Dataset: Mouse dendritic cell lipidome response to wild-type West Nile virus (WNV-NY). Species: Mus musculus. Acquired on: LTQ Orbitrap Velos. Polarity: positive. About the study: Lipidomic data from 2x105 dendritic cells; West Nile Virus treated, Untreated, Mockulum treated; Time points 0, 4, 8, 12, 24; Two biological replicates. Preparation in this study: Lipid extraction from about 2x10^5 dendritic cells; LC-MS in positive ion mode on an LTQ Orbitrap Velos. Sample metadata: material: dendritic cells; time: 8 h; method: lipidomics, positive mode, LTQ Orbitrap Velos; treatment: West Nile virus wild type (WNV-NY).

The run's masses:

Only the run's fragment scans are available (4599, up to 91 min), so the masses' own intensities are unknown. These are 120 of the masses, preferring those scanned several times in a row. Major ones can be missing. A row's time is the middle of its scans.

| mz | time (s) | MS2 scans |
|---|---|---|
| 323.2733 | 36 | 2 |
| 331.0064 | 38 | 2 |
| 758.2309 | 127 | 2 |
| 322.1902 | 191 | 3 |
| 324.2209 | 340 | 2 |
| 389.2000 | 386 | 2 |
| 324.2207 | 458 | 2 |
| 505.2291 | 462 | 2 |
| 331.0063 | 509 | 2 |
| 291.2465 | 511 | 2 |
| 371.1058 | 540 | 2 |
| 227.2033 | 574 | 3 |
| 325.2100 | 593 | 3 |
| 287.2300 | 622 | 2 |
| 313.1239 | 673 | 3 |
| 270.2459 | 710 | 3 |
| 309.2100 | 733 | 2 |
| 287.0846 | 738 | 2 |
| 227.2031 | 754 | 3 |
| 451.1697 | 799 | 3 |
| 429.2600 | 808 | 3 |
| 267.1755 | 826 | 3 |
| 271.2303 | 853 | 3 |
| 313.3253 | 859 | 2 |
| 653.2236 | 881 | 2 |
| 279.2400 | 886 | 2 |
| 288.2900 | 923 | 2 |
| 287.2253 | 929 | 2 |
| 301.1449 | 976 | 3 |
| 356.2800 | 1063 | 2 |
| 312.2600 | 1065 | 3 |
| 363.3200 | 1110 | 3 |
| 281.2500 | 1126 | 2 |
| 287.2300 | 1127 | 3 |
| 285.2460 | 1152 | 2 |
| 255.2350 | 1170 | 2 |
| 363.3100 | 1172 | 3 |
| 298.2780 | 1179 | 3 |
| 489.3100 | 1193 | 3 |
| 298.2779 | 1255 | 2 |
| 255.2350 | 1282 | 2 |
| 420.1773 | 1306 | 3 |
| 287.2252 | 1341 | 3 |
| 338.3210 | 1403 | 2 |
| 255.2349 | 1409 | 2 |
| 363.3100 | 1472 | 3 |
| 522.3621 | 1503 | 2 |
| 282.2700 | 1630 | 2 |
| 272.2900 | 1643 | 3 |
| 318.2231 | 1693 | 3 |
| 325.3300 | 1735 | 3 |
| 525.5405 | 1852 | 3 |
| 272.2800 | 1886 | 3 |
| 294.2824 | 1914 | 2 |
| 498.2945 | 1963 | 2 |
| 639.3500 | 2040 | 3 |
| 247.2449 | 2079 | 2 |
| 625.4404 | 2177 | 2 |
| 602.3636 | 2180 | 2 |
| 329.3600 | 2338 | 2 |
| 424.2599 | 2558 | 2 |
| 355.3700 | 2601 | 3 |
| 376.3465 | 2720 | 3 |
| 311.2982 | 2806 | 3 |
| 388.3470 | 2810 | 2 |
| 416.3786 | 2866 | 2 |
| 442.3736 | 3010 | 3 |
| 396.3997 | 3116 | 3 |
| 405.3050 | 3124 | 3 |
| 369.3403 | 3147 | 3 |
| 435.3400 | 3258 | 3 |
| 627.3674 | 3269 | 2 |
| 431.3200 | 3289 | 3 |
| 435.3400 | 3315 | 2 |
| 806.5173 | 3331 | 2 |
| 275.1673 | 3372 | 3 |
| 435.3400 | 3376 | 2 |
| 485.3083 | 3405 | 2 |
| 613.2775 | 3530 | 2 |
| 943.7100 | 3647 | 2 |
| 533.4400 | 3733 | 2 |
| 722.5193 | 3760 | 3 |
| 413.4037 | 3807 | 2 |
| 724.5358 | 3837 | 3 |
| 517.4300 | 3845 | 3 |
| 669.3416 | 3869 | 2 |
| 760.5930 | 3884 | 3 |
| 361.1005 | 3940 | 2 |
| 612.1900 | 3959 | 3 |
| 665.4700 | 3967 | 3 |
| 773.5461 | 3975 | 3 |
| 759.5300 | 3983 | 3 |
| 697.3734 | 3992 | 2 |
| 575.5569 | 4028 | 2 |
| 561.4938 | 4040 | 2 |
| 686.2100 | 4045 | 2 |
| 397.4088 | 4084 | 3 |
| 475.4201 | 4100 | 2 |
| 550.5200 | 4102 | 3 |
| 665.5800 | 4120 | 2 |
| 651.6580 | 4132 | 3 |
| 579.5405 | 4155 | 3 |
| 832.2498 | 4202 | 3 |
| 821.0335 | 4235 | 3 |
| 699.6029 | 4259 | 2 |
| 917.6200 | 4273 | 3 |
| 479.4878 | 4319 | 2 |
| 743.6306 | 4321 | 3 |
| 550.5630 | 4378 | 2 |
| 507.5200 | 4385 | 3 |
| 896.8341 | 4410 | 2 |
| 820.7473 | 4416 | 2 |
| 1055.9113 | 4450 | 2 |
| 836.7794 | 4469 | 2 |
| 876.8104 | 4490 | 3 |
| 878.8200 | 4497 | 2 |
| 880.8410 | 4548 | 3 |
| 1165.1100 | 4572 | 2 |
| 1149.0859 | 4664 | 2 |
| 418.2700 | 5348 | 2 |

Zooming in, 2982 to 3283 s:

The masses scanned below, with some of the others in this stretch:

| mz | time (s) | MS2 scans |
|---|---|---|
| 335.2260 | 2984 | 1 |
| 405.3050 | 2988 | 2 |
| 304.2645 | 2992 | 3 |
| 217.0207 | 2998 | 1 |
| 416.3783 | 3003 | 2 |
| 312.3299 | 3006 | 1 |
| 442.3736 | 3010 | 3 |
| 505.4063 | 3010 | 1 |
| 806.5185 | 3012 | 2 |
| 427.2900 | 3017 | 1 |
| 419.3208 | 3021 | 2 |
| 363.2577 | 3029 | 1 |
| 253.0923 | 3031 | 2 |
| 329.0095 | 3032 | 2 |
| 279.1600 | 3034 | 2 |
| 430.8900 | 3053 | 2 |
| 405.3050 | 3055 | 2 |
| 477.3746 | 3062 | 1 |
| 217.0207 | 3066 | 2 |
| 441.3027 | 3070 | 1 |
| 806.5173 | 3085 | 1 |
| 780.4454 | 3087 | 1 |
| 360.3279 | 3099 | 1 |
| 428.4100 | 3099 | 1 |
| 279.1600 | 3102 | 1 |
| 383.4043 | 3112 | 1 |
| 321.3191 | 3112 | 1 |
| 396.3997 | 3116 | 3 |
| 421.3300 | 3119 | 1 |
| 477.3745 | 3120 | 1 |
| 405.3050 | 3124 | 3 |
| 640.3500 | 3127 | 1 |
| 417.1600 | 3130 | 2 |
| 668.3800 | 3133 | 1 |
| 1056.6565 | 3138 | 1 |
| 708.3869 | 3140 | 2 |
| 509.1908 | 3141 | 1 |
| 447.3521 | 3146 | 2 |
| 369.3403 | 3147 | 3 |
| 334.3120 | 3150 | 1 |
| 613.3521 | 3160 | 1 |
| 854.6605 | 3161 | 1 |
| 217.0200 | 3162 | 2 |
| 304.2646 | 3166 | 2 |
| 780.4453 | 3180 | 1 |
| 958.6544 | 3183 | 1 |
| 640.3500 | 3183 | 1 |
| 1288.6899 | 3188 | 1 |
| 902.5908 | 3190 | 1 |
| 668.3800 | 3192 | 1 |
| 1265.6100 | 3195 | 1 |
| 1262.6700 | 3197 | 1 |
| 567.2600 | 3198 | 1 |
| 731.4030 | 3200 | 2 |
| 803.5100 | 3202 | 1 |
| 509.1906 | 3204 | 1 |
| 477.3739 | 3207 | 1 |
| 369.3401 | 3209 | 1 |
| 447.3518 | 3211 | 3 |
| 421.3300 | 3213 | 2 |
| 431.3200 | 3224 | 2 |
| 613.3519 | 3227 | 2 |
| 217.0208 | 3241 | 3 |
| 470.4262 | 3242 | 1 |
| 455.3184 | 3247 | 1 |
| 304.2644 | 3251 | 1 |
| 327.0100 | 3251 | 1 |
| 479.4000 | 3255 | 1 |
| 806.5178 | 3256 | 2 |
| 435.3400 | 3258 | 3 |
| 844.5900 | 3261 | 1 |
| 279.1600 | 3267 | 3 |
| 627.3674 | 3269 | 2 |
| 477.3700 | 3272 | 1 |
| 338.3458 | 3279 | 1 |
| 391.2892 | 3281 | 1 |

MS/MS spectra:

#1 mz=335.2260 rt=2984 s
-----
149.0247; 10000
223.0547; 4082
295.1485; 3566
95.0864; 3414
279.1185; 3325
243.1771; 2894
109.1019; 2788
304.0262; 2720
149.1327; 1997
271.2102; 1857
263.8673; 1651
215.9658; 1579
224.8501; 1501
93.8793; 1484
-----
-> Small ions: 109.1019 C8H13+, 95.0864 C7H11+. No formula scored well. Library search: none.

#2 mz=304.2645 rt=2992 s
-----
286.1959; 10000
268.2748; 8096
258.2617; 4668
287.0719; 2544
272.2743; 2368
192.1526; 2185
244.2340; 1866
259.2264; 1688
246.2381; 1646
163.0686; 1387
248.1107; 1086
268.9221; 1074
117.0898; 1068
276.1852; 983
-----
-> Ion formula probably C20H34NO+. A better scan would help confirm this. Much of the strong signal is not assigned to this ion.

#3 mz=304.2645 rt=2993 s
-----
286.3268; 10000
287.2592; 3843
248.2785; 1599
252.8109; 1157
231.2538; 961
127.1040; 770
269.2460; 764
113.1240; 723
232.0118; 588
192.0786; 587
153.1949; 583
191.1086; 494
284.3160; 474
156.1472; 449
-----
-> Ion formula probably C20H34NO+. Much of the strong signal is not assigned to this ion.

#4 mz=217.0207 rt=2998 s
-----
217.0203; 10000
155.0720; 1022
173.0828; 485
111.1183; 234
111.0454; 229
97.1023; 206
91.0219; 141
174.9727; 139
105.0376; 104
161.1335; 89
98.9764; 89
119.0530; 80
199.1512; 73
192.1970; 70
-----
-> No formula scored well. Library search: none.

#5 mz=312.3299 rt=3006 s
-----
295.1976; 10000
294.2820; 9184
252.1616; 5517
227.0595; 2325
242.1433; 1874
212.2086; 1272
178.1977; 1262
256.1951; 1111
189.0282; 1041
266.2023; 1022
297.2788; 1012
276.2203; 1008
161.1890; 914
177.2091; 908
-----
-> No formula scored well. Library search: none.

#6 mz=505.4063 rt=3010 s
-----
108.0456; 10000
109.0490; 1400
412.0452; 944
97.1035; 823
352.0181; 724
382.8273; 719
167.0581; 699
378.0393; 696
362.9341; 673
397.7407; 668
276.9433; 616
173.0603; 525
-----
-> Small ions: 167.0581 C6H7N4O2+, 108.0456 C6H6NO+. No formula scored well. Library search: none.

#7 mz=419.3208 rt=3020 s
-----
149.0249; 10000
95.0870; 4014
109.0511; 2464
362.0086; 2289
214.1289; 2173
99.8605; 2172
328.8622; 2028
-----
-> Small ions: 109.0511 C3H9O4+, 95.0870 C7H11+. No formula scored well. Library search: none.

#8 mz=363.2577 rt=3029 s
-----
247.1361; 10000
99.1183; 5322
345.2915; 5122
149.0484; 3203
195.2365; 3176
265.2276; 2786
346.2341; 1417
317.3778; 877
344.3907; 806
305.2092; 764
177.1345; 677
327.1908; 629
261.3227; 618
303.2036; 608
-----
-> Precursor loses NH3 to 346.2341. Small ions: 99.1183 C7H15+. No formula scored well. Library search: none.

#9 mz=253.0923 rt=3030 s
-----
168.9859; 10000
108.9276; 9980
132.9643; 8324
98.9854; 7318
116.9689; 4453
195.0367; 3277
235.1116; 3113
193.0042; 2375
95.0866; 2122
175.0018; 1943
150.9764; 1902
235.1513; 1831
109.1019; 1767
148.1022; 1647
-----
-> Small ions: 95.0866 C7H11+. No formula scored well. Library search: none.

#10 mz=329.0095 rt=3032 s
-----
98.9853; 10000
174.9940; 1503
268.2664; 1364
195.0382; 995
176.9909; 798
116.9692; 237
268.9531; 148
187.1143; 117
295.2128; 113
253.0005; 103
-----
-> Ranked ion formulas (unconfirmed): C5H15KN4O6PS+ 0.08. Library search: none.

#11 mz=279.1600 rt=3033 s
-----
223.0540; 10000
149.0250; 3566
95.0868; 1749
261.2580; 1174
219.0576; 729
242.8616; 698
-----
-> Ion C16H23O4+, likely [M+H]+ of C16H22O4; structure open.

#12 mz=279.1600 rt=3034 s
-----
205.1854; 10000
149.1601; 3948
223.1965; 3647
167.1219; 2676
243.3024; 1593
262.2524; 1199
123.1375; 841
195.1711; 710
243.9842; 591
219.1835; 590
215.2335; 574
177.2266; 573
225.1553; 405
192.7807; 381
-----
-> The ion is C16H23O4+. A better scan would help confirm this. Much of the strong signal is not assigned to this ion.

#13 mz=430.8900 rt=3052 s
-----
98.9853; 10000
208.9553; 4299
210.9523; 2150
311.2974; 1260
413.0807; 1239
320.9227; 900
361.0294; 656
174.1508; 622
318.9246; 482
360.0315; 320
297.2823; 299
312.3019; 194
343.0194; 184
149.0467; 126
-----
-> Reads as inorganic or metal-containing ion.

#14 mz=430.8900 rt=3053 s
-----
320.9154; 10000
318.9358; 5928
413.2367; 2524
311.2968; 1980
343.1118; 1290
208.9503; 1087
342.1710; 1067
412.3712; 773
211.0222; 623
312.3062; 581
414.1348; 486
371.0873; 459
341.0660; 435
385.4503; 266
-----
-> Reads as inorganic or metal-containing ion. A better scan would help confirm this.

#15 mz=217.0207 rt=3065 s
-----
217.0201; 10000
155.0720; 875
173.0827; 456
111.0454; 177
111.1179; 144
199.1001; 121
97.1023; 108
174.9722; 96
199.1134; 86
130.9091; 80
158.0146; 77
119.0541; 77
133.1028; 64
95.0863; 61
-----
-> No formula scored well. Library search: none.

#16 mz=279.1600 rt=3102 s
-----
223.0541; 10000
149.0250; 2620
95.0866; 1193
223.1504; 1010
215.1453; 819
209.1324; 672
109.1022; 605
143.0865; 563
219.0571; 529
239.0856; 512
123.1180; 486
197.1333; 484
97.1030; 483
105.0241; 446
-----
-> Ion C16H23O4+, likely [M+H]+ of C16H22O4; structure open.

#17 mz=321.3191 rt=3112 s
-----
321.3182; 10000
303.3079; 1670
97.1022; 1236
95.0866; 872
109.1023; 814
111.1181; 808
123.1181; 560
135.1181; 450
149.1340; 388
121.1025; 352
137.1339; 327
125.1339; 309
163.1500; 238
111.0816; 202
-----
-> Small ions: 121.1025 C9H13+, 111.1181 C8H15+, 111.0816 C7H11O+, 109.1023 C8H13+, 97.1022 C7H13+, 95.0866 C7H11+. No formula scored well. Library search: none.

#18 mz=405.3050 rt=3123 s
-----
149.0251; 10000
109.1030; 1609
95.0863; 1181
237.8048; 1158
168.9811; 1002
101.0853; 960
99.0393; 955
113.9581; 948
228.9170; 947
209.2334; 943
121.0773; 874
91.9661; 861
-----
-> Small ions: 121.0773 C7H9N2+, 95.0863 C7H11+. No formula scored well. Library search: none.

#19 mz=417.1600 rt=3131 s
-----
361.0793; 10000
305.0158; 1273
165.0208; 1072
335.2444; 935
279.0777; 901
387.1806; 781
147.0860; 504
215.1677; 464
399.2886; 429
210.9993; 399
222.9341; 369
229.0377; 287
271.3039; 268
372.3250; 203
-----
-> Ion formula probably C19H31O6P2+. A better scan would help confirm this. Much of the strong signal is not assigned to this ion.

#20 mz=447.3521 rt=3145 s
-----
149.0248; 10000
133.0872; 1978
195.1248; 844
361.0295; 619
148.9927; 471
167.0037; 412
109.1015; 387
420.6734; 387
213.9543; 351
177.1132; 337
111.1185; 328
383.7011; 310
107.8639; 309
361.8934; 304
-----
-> Small ions: 133.0872 C6H13O3+. Ranked ion formulas (unconfirmed): C25H51O4S+ 0.09. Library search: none.

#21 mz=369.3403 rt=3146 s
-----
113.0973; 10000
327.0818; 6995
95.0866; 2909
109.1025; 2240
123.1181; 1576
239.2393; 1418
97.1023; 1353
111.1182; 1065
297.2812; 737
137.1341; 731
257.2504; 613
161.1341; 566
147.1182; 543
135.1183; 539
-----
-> Small ions: 161.1341 C12H17+, 147.1182 C11H15+, 137.1341 C10H17+, 135.1183 C10H15+, 123.1181 C9H15+, 113.0973 C7H13O+, 111.1182 C8H15+, 109.1025 C8H13+, 97.1023 C7H13+, 95.0866 C7H11+. No formula scored well. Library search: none.

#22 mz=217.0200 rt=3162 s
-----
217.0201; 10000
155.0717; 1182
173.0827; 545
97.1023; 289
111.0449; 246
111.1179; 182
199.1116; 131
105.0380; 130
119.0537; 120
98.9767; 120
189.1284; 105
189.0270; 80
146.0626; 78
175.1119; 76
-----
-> No formula scored well. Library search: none.

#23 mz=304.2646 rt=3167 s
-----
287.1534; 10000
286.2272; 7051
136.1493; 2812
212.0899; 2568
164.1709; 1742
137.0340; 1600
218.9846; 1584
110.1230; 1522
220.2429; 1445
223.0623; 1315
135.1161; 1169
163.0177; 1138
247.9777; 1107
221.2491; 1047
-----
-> The ion is C20H34NO+. A better scan would help confirm this. Much of the strong signal is not assigned to this ion.

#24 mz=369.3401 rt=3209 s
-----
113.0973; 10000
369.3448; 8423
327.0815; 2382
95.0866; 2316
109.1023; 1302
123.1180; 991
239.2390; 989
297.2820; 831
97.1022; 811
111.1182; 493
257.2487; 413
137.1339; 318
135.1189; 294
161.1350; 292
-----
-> Small ions: 123.1180 C9H15+, 113.0973 C7H13O+, 109.1023 C8H13+, 97.1022 C7H13+, 95.0866 C7H11+. No formula scored well. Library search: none.

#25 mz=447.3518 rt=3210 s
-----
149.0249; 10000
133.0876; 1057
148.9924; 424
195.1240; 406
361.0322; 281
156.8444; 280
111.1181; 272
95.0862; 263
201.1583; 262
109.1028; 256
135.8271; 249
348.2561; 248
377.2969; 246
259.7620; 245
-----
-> Small ions: 133.0876 C6H13O3+. Ranked ion formulas (unconfirmed): C25H51O4S+ 0.44. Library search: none.

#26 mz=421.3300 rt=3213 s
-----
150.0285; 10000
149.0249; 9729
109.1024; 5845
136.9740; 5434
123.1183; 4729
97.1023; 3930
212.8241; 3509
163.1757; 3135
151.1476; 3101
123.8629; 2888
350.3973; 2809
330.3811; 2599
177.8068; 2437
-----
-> Small ions: 123.1183 C9H15+, 109.1024 C8H13+, 97.1023 C7H13+. No formula scored well. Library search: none.

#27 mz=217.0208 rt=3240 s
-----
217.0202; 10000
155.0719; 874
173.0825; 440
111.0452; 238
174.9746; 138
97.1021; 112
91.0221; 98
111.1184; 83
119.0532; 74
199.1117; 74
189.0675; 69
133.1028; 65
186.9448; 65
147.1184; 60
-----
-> Precursor loses C3H6 to 174.9746. No formula scored well. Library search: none.

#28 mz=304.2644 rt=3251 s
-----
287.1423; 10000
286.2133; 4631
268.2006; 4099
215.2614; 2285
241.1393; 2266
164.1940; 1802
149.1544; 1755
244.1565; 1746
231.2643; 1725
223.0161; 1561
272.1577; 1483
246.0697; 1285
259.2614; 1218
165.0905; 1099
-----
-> Ion formula probably C20H34NO+. Much of the strong signal is not assigned to this ion.

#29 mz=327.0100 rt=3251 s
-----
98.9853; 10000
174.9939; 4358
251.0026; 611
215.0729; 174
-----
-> Ion formula probably C9H19Cl3O4P+.
Ranked candidates for C9H18Cl3O4P [M+H]+:
  Tris(2-chloropropyl) phosphate, CC(Cl)COP(=O)(OCC(C)Cl)OCC(C)Cl: 0.39
  Tris(1-chloro-2-propyl)phosphate, CC(CCl)OP(=O)(OC(C)CCl)OC(C)CCl: 0.17
  bis(1-chloropropan-2-yl) 2-chloropropyl phosphate, CC(Cl)COP(=O)(OC(C)CCl)OC(C)CCl: 0.06
  1-chloropropan-2-yl bis(2-chloropropyl) phosphate, CC(Cl)COP(=O)(OCC(C)Cl)OC(C)CCl: 0.04
  Tris(3-chloropropyl) phosphate, O=P(OCCCCl)(OCCCCl)OCCCCl: 0.04
  other: 0.30

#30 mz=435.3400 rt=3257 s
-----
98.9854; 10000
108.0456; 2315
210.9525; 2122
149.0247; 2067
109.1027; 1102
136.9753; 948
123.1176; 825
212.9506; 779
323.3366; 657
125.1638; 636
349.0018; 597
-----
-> Small ions: 149.0247 C8H5O3+, 109.1027 C8H13+, 108.0456 C6H6NO+. No formula scored well. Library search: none.

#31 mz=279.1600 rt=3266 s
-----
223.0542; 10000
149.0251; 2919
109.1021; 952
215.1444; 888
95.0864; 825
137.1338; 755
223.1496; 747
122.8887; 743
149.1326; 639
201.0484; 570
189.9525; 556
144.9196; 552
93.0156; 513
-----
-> Ion C16H23O4+, likely [M+H]+ of C16H22O4; structure open.

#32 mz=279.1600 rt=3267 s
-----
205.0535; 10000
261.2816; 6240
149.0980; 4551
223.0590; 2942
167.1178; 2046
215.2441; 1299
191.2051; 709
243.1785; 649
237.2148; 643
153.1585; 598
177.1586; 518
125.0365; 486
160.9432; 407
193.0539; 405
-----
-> Ion formula probably C16H23O4+. Much of the strong signal is not assigned to this ion.

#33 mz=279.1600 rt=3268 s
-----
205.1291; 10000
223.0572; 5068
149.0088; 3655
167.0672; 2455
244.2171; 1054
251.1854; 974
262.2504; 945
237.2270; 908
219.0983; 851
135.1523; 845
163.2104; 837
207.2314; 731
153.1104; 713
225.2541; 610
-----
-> The ion is C16H23O4+. A better scan would help confirm this. Much of the strong signal is not assigned to this ion.

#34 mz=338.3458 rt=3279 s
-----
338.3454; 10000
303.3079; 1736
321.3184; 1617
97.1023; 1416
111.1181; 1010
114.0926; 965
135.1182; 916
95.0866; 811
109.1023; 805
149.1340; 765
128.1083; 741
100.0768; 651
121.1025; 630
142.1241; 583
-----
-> Small ions: 135.1182 C10H15+, 128.1083 C7H14NO+, 121.1025 C9H13+, 114.0926 C6H12NO+, 111.1181 C8H15+, 109.1023 C8H13+, 100.0768 C5H10NO+, 97.1023 C7H13+, 95.0866 C7H11+. No formula scored well. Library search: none.

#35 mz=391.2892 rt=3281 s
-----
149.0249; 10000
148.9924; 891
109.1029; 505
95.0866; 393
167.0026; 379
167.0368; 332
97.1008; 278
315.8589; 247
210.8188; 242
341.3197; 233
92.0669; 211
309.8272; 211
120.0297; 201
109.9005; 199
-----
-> Ranked ion formulas (unconfirmed): C21H43O4S+ 0.27. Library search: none.

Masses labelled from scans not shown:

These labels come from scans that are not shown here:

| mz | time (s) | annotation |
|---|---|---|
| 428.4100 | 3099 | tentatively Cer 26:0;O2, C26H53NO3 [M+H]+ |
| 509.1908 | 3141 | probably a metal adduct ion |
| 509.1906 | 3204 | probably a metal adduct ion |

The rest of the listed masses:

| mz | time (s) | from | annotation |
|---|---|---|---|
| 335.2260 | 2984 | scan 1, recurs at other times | unknown (perhaps background, or a peak's tail) |
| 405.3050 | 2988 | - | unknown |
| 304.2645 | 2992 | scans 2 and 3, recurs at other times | tentatively C20H34NO+ (the spectrum may be mixed) (perhaps background, or a peak's tail) |
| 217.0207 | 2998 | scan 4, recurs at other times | unknown (perhaps background, or a peak's tail) |
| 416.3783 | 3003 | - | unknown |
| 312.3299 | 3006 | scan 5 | unknown |
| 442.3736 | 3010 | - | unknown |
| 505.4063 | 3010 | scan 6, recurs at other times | unknown (perhaps background, or a peak's tail) |
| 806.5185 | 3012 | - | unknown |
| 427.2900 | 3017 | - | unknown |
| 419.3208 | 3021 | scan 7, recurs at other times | unknown (perhaps background, or a peak's tail) |
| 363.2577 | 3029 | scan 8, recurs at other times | unknown (perhaps background, or a peak's tail) |
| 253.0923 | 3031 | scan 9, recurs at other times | unknown (perhaps background, or a peak's tail) |
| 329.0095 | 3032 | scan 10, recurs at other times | unknown (perhaps background, or a peak's tail) |
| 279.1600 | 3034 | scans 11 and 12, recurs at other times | probably C16H22O4 [M+H]+ (perhaps background, or a peak's tail) |
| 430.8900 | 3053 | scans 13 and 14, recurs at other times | probably an inorganic or metal-containing ion (perhaps background, or a peak's tail) |
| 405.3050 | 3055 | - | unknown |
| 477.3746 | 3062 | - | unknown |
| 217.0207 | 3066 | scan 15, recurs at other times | unknown (perhaps background, or a peak's tail) |
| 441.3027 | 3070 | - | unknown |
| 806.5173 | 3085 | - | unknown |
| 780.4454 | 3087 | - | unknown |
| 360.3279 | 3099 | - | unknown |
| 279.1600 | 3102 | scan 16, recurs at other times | probably C16H22O4 [M+H]+ (perhaps background, or a peak's tail) |
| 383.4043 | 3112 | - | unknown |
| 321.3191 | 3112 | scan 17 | unknown |
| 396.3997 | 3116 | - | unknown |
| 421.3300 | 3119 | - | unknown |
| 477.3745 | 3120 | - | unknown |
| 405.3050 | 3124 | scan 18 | unknown |
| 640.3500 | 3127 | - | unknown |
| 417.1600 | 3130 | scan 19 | tentatively C19H31O6P2+ (the spectrum may be mixed) |
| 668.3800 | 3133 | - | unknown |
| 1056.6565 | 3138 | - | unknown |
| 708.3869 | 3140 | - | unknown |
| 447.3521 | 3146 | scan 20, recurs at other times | unknown (perhaps background, or a peak's tail) |
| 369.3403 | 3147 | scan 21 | unknown |
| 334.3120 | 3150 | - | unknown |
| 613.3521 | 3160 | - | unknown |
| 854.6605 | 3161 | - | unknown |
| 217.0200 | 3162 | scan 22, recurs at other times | unknown (perhaps background, or a peak's tail) |
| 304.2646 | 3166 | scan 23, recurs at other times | probably C20H34NO+ (the spectrum may be mixed) (perhaps background, or a peak's tail) |
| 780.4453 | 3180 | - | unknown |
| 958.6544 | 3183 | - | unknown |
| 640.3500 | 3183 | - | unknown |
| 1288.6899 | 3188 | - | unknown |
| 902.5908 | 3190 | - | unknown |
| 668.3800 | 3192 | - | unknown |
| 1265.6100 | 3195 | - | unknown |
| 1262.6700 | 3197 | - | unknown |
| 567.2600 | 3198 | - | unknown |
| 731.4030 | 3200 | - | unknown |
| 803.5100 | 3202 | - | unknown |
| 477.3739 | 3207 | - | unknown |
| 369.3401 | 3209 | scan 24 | unknown |
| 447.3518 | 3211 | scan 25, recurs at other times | unknown (perhaps background, or a peak's tail) |
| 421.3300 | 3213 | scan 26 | unknown |
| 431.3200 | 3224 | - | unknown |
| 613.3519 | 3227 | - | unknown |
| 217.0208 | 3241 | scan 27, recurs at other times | unknown (perhaps background, or a peak's tail) |
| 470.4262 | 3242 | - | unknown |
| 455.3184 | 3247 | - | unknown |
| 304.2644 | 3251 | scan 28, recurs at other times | tentatively C20H34NO+ (the spectrum may be mixed) (perhaps background, or a peak's tail) |
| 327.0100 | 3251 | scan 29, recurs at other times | tentatively C9H19Cl3O4P+ (perhaps background, or a peak's tail) |
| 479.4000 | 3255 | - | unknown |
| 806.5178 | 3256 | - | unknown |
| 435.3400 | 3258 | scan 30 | unknown |
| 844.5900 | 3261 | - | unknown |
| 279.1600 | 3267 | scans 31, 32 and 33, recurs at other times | probably C16H22O4 [M+H]+ (perhaps background, or a peak's tail) |
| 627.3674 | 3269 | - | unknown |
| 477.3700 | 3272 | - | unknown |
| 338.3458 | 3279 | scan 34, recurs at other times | unknown (perhaps background, or a peak's tail) |
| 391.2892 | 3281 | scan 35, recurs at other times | unknown (perhaps background, or a peak's tail) |